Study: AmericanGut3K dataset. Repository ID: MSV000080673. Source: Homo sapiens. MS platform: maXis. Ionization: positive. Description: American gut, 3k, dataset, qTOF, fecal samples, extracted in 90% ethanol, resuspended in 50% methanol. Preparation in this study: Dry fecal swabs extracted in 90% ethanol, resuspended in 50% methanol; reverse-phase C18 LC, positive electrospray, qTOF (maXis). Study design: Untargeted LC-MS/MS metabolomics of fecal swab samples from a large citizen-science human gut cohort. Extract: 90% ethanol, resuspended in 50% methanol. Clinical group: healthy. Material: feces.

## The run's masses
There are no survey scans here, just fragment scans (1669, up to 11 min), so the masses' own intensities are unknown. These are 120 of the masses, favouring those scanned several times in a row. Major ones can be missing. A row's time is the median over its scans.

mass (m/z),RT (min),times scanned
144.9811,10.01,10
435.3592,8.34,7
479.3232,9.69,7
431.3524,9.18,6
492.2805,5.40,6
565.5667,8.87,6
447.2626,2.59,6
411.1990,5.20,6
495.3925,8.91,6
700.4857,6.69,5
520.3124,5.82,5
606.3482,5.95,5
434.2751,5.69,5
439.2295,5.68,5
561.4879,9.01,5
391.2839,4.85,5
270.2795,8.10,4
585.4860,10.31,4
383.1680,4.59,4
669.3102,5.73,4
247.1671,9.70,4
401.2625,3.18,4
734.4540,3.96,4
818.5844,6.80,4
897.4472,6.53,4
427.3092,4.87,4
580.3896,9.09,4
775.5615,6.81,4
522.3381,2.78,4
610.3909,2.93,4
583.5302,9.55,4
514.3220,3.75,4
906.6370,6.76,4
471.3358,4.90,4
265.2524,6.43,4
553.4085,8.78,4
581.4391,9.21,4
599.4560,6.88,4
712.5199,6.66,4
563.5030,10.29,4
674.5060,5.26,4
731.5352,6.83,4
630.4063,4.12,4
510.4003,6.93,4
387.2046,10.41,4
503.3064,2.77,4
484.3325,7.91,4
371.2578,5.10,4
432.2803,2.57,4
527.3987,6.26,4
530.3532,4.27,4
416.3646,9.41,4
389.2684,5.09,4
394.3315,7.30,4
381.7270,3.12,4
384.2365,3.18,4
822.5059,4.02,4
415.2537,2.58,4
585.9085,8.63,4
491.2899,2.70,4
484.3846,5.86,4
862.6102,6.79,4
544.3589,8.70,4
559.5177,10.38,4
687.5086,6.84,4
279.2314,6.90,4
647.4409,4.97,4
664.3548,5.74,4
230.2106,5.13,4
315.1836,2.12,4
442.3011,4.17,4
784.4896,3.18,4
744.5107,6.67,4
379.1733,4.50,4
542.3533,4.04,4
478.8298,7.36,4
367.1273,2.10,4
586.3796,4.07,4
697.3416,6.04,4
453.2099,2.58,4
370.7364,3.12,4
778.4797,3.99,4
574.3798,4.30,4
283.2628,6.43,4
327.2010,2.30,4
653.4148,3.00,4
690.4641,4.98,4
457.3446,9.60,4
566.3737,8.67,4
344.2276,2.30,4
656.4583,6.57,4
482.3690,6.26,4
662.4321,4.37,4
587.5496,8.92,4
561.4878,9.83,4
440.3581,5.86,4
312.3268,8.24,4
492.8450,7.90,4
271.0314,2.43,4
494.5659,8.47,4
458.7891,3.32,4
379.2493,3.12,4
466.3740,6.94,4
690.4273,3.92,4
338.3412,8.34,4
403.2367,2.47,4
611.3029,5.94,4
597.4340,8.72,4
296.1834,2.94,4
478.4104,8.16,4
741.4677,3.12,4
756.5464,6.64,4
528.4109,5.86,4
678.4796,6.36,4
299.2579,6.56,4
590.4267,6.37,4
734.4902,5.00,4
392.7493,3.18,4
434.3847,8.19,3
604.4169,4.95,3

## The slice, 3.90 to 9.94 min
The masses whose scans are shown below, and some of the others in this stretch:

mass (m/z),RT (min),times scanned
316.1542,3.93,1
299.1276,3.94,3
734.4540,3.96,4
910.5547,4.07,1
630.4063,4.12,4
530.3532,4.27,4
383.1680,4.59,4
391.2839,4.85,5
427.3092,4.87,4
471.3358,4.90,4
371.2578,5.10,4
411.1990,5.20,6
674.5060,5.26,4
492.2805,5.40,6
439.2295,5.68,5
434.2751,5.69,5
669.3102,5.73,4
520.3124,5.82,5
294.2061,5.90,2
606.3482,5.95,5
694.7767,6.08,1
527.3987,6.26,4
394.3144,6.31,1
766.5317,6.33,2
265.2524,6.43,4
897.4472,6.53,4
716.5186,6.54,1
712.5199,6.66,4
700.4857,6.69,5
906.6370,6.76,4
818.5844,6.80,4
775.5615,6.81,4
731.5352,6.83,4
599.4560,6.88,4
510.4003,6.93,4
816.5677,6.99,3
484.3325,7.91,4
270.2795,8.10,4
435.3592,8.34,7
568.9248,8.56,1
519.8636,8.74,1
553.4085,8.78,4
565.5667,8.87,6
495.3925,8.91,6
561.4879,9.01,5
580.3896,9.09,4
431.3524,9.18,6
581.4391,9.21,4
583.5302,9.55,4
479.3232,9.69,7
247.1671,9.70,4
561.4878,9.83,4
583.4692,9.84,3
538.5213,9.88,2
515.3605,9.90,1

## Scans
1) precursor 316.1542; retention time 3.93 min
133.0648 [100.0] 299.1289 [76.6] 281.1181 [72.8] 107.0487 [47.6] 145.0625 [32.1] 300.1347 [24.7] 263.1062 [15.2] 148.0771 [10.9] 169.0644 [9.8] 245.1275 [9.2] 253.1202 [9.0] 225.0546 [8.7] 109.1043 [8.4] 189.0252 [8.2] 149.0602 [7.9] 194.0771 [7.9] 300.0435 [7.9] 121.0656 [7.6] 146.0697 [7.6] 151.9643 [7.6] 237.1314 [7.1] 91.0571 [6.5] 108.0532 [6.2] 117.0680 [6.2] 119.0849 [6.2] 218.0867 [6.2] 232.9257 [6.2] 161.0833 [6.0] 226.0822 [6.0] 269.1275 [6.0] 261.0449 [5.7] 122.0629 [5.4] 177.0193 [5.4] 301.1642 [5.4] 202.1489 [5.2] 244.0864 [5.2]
Tentative: Enterolactone (C18H18O4, [M+NH4]+), O=C1OCC(Cc2cccc(O)c2)C1Cc1cccc(O)c1, or a close isomer. Belongs to Furanoid lignans.
Peak formulas, by exact mass: 107.0487: C7H7O+ | 121.0656: C8H9O+ (C10H13NO3 lost) | 133.0648: C9H9O+ (C9H13NO3 lost) | 149.0602: C9H9O2+ (C9H13NO2 lost) | 253.1202: C17H17O2+ (CH5NO2 lost) | 263.1062: C18H15O2+ (2 H2O + NH3 lost) | 281.1181: C18H17O3+ (H2O + NH3 lost) | 299.1289: C18H19O4+ (NH3 lost)

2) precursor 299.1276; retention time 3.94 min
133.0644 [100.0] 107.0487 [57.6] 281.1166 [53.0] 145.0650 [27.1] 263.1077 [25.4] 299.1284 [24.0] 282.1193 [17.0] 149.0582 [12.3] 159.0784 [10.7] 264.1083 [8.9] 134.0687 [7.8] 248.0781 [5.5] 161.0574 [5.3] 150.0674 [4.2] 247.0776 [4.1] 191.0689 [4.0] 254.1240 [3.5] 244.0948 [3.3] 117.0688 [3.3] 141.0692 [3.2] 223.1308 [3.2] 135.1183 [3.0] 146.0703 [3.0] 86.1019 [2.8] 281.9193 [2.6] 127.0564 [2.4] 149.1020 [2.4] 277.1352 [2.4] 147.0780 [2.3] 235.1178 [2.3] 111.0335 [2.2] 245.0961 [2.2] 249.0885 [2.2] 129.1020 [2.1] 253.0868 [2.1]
Appears at about the same time as scan 1, and together they fit one molecule, C18H18O4, as [M+NH4]+ there and [M+H]+ here. Tentative: Enterolactone (C18H18O4, [M+H]+), C1(Cc2cccc(O)c2)COC(=O)C1Cc1cccc(O)c1, or a close isomer. Class: Lignans, neolignans and related compounds / Furanoid lignans.
Peak formulas, by exact mass: 107.0487: C7H7O+ (C11H12O3 lost) | 133.0644: C9H9O+ (C9H10O3 lost) | 145.0650: C10H9O+ (C8H10O3 lost) | 245.0961: C18H13O+ (3 H2O lost) | 263.1077: C18H15O2+ (2 H2O lost) | 281.1166: C18H17O3+ (H2O lost) | 299.1284: precursor

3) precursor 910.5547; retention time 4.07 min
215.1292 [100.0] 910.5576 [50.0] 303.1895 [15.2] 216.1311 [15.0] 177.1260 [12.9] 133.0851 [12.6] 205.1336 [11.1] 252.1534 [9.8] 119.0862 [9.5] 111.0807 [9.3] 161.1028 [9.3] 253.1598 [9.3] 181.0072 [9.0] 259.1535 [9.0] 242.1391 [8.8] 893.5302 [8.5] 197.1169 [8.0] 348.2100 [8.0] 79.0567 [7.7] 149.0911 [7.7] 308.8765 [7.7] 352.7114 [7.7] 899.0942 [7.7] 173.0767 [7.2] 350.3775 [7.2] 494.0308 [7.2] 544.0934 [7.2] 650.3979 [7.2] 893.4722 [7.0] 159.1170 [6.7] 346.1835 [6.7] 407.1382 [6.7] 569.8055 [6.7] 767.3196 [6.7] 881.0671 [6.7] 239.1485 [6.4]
Low-mass fragments fit 159.1170 C12H15+, 149.0911 C5H13N2O3+, 119.0862 C9H11+, 111.0807 C7H11O+.

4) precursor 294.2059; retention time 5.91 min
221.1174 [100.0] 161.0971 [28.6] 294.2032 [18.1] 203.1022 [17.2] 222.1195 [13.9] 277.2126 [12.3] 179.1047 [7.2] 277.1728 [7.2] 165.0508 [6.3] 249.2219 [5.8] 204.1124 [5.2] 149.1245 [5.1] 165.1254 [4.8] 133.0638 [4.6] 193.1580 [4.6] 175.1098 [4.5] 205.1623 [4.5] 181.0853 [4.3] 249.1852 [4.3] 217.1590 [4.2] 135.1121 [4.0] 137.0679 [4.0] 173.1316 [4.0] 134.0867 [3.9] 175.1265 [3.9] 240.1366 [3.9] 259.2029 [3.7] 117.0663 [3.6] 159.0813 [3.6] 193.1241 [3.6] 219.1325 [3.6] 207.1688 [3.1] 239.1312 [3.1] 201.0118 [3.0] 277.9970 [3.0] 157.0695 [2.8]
Composition C17H28NO3+; not identified further. Estimated probability 1.00.
Peak formulas, by exact mass: 133.0638: C9H9O+ (C8H19NO2 lost) | 173.1316: C13H17+ (C4H11NO3 lost) | 181.0853: C10H13O3+ (C7H15N lost) | 193.1580: C13H21O+ (C4H7NO2 lost) | 217.1590: C15H21O+ (C2H7NO2 lost) | 221.1174: C13H17O3+ (C4H11N lost) | 249.1852: C16H25O2+ (CH3NO lost) | 294.2032: precursor

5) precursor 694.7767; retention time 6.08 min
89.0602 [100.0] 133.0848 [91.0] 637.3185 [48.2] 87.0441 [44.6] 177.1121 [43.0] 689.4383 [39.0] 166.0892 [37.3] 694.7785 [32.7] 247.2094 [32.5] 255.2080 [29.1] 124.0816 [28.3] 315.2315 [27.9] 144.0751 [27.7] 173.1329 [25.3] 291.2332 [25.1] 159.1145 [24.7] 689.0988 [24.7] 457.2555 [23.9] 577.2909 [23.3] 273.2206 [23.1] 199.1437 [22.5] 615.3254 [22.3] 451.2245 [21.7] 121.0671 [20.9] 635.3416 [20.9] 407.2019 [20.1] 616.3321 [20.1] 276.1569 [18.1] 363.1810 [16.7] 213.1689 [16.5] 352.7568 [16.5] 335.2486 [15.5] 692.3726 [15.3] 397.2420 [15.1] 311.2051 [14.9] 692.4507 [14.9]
Low-mass fragments fit 173.1329 C13H17+, 89.0602 C4H9O2+, 87.0441 C4H7O2+. Possible markers: 89.0602 (polyethylene glycol unit).

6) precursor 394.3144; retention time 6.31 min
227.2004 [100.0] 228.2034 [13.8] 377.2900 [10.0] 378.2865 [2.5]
C20H44NO6+; most likely C20H40O6 as [M+NH4]+. No structure assigned. Much of the strong signal is not assigned to this ion.

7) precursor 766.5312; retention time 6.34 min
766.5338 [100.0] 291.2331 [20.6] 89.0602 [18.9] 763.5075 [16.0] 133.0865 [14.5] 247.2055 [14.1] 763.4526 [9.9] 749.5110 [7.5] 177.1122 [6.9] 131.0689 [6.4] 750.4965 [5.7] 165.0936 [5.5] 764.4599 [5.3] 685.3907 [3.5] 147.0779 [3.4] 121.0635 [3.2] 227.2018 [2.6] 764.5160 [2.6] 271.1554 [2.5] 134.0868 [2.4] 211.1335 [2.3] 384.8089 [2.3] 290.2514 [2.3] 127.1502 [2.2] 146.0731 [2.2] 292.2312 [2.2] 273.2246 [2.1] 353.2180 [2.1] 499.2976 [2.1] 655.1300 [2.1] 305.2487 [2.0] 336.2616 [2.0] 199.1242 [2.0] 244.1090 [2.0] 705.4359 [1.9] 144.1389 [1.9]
Composition C39H76NO13+; not identified further. Estimated probability 0.93.
Peak formulas, by exact mass: 89.0602: C4H9O2+ | 121.0635: C8H9O+ | 133.0865: C6H13O3+ | 146.0731: C10H10O+• | 177.1122: C8H17O4+ | 211.1335: C12H19O3+ | 247.2055: C17H27O+ | 271.1554: C17H21NO2+• | 291.2331: C19H31O2+ | 305.2487: C20H33O2+ | 353.2180: C16H33O8+ | 750.4965: C38H72NO13+ (CH4 lost) | 766.5338: precursor

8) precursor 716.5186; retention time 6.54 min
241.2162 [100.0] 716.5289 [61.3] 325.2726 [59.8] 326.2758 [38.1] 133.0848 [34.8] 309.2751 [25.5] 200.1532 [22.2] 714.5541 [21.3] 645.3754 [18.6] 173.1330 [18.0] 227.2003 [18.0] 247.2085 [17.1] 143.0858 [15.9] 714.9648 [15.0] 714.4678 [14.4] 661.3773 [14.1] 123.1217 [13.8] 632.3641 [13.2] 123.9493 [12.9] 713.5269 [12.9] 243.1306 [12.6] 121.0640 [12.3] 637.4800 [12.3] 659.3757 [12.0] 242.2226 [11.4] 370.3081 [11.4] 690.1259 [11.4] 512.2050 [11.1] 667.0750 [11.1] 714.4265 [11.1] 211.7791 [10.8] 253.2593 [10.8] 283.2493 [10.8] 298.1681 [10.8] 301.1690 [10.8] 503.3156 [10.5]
Low-mass fragments fit 173.1330 C13H17+, 143.0858 C11H11+.

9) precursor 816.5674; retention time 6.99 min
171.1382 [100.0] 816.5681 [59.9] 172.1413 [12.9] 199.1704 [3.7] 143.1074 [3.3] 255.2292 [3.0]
C40H82NO15+; most likely C40H78O15 as [M+NH4]+. No structure assigned. Estimated probability 0.99.
Structure candidates for C40H78O15 [M+NH4]+, most likely first: 0.43 CCCCCCCC(=O)OCCOCCOCCOCCOCCOCCOCCOCCOCCOCCOCCOCCOC(=O)CCCCCCC | 0.12 CCCCCCCCCC(=O)OCCOCCOCCOCCOCCOCCOCCOCCOCCOCCOCCOCCOC(=O)CCCCC | 0.11 CCCCC(CC)C(=O)OCCOCCOCCOCCOCCOCCOCCOCCOCCOCCOCCOCCOC(=O)C(CC)CCCC | 0.09 CCCCCCCC(=O)OCCOCCOCCOCCOCCOCCOCCOCCOCCOCCOCCOCCOC(=O)C(CC)CCCC | 0.25 not listed
Peak formulas, by exact mass: 171.1382: C10H19O2+ | 816.5681: precursor

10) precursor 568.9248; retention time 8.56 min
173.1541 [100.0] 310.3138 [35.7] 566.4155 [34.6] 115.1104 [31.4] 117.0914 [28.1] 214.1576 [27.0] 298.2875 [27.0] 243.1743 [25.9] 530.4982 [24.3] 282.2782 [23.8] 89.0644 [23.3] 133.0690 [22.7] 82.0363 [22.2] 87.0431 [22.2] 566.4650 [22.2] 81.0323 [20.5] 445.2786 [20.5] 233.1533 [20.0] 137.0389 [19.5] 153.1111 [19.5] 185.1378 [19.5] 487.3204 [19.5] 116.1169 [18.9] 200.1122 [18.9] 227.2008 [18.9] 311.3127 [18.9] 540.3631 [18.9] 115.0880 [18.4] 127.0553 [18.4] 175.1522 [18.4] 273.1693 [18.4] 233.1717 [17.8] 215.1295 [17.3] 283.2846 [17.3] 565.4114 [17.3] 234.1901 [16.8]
Low-mass fragments fit 173.1541 C10H21O2+, 117.0914 C6H13O2+, 87.0431 C4H7O2+.

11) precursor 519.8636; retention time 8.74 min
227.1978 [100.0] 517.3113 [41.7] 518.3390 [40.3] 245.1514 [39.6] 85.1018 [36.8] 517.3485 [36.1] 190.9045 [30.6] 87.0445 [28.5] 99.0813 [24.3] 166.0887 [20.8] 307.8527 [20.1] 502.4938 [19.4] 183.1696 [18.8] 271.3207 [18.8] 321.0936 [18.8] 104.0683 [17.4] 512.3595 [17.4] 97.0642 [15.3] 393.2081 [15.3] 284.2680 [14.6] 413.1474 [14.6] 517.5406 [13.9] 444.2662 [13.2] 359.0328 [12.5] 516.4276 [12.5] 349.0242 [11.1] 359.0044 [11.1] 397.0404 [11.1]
Low-mass fragments fit 99.0813 C6H11O+, 87.0445 C4H7O2+, 85.1018 C6H13+.

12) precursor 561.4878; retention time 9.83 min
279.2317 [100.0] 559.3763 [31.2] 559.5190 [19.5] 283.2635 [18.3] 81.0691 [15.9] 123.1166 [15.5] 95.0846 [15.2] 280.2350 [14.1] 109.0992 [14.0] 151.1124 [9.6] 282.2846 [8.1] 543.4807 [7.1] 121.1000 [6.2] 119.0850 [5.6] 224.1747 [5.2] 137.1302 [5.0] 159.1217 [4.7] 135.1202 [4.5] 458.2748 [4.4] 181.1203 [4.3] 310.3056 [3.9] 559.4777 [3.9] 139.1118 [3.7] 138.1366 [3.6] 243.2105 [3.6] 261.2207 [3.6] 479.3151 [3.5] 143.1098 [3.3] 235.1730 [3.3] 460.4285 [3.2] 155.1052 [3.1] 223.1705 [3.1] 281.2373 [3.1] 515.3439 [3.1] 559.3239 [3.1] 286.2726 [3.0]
Ion formula probably C36H65O4+. Estimated probability 0.87.
Peak formulas, by exact mass: 81.0691: C6H9+ | 95.0846: C7H11+ | 119.0850: C9H11+ | 121.1000: C9H13+ | 123.1166: C9H15+ | 151.1124: C10H15O+ | 279.2317: C18H31O2+ | 283.2635: C18H35O2+

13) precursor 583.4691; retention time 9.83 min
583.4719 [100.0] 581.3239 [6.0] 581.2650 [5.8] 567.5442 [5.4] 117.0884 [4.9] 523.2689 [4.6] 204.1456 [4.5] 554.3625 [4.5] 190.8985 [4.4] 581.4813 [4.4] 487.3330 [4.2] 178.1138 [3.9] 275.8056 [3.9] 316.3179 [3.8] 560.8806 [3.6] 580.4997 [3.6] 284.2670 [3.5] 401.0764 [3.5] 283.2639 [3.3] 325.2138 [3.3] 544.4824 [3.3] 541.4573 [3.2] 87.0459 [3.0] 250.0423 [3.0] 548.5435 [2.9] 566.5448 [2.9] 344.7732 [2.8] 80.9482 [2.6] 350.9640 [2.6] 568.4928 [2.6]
Ion formula probably C36H64NaO4+. Another ion of the same compound would help confirm this.

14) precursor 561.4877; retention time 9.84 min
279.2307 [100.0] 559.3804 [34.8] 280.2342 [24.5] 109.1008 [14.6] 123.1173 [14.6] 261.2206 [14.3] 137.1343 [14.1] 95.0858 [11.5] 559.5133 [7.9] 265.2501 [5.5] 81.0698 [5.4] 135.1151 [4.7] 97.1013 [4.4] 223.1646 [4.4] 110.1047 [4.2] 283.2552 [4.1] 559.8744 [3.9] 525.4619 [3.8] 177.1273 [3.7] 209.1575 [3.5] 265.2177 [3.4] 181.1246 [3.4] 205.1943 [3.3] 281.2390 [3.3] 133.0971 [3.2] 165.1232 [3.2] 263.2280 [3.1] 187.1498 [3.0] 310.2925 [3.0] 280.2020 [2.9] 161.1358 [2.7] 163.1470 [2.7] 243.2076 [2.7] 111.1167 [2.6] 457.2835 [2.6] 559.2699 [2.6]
Ion formula probably C36H65O4+. Estimated probability 0.81. Likely class: Fatty Acyls.
Peak formulas, by exact mass: 81.0698: C6H9+ | 95.0858: C7H11+ | 97.1013: C7H13+ | 109.1008: C8H13+ | 123.1173: C9H15+ | 261.2206: C18H29O+ | 279.2307: C18H31O2+

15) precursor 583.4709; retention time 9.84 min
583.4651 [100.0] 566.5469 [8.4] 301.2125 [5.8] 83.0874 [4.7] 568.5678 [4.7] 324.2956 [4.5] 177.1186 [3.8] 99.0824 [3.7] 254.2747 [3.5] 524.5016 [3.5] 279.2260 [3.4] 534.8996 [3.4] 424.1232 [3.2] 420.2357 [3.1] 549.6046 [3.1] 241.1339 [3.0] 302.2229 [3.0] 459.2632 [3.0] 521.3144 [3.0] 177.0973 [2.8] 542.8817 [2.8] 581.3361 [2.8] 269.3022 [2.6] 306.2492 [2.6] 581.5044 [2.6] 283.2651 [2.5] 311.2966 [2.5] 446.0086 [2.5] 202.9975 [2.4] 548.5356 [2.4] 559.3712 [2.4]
Ion formula probably C36H64NaO4+. Another ion of the same compound would help confirm this.

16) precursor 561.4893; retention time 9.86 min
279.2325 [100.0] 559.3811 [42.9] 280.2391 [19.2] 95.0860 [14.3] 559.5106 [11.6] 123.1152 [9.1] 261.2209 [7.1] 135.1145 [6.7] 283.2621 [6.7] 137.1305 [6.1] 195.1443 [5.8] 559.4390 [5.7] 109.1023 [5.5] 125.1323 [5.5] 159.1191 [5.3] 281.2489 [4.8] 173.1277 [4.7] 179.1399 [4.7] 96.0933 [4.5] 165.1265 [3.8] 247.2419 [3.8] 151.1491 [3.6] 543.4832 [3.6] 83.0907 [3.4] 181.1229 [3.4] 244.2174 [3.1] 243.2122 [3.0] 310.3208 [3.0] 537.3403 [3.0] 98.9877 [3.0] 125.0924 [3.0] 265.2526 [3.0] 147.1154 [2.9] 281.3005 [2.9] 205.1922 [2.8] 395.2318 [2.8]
Ion formula probably C36H65O4+. This scan alone may not settle the call. Estimated probability 0.79.
Peak formulas, by exact mass: 95.0860: C7H11+ | 125.1323: C9H17+ | 261.2209: C18H29O+ | 279.2325: C18H31O2+ | 283.2621: C18H35O2+

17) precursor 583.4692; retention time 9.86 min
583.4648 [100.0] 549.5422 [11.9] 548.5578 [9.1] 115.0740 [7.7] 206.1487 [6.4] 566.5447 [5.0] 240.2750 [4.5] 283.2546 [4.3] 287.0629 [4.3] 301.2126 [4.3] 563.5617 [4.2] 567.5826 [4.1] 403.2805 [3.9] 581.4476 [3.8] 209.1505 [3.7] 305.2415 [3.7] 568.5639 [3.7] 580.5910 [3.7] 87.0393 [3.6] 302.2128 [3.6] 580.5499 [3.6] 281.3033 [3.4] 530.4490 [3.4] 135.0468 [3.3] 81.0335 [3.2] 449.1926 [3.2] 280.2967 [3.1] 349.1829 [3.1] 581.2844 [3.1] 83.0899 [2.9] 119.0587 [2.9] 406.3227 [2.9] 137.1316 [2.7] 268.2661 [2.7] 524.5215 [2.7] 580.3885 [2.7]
Ion formula probably C36H64NaO4+. Another ion of the same compound would help confirm this.

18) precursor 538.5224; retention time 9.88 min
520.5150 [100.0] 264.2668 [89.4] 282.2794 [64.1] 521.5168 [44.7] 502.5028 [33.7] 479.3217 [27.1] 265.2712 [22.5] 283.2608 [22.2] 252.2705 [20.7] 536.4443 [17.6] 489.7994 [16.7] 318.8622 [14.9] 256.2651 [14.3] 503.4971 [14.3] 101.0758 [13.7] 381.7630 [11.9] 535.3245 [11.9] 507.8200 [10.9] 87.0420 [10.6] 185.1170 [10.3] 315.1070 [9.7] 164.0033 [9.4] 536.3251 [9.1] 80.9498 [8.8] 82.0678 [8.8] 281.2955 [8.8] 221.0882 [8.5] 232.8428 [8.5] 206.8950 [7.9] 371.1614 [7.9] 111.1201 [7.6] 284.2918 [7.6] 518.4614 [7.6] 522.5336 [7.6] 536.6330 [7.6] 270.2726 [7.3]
Composition C34H68NO3+; not identified further.

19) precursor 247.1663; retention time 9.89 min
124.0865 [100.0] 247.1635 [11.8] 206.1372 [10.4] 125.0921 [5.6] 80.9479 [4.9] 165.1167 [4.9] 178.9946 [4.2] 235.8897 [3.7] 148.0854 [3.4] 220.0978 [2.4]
Composition C12H19N6+; not identified further. This scan alone may not settle the call. Estimated probability 0.96.
Peak formulas, by exact mass: 124.0865: C6H10N3+ (C6H9N3 lost) | 247.1635: precursor

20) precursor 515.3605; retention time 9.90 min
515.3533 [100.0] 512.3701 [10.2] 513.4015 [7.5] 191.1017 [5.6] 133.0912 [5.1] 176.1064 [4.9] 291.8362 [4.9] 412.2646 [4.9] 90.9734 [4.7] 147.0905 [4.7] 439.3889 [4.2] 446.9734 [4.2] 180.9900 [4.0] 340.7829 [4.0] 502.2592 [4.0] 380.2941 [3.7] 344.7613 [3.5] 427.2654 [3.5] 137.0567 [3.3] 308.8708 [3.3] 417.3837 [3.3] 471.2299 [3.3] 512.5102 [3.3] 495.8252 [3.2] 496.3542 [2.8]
Ion formula probably C28H51O8+. This scan alone may not settle the call.

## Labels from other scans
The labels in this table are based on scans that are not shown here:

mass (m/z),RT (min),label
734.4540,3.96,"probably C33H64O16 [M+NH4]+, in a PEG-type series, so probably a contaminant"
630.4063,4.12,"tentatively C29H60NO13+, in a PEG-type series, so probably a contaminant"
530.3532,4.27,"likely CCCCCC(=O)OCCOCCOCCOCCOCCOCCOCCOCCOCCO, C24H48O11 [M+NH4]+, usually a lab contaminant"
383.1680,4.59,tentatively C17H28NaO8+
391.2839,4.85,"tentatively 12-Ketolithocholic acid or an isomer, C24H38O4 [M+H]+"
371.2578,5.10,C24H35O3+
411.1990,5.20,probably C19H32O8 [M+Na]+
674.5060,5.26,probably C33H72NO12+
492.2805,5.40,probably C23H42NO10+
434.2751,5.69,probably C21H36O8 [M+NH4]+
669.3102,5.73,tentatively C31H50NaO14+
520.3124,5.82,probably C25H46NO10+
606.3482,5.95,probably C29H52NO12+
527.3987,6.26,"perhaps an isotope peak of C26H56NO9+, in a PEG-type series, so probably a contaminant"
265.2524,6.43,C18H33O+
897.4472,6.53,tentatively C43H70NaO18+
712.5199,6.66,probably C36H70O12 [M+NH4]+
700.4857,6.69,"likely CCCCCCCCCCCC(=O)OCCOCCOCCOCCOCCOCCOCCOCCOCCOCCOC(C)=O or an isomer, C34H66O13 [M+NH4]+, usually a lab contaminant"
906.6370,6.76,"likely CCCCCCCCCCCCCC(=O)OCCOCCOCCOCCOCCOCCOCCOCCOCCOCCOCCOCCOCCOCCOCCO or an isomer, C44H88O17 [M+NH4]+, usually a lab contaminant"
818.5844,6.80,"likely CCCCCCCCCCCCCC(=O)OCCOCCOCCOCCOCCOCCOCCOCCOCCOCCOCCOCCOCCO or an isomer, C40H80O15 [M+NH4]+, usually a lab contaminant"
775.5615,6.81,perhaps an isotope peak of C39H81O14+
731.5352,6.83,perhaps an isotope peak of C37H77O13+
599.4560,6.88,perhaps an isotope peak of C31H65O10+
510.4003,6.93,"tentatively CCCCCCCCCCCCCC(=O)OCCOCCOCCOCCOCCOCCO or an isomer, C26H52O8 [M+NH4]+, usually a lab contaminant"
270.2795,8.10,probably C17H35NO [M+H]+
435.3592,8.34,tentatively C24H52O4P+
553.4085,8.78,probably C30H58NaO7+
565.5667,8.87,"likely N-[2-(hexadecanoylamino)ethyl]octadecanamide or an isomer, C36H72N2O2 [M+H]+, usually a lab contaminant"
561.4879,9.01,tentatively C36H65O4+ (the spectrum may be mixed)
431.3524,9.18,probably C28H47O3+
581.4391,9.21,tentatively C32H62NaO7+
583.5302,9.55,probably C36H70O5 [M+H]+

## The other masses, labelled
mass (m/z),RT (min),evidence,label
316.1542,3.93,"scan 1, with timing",probably [M+NH4]+ of the molecule that gives 299.1276 (tentatively Enterolactone or an isomer)
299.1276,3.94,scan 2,"tentatively Enterolactone or an isomer, C18H18O4 [M+H]+"
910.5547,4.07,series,"probably an ethoxylated polymer, one of a series 44.026 Da apart in neutral mass"
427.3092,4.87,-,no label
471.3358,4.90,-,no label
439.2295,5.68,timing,probably [M+Na]+ of the molecule that gives 434.2751 (C21H36O8)
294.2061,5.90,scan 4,C17H28NO3+
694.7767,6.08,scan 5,no label
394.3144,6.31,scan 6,probably C20H40O6 [M+NH4]+ (the spectrum may be mixed)
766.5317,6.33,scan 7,"C39H76NO13+, in a PEG-type series, so probably a contaminant"
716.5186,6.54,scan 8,no label
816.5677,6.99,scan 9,probably C40H78O15 [M+NH4]+
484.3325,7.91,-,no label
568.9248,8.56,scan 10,no label
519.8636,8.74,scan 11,no label
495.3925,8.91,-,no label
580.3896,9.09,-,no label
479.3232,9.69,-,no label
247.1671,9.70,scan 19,probably C12H19N6+
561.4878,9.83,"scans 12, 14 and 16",tentatively C36H65O4+
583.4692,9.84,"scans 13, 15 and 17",tentatively C36H64NaO4+
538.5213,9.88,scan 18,probably C34H68NO3+
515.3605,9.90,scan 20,tentatively C28H51O8+

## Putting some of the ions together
- At 3.94 min, 2 masses probably come from one molecule, tentatively Enterolactone or an isomer (C18H18O4): 299.1276 [M+H]+ and 316.1542 [M+NH4]+.
- At 5.69 min, 2 masses probably come from one molecule, C21H36O8: 434.2751 [M+NH4]+ and 439.2295 [M+Na]+.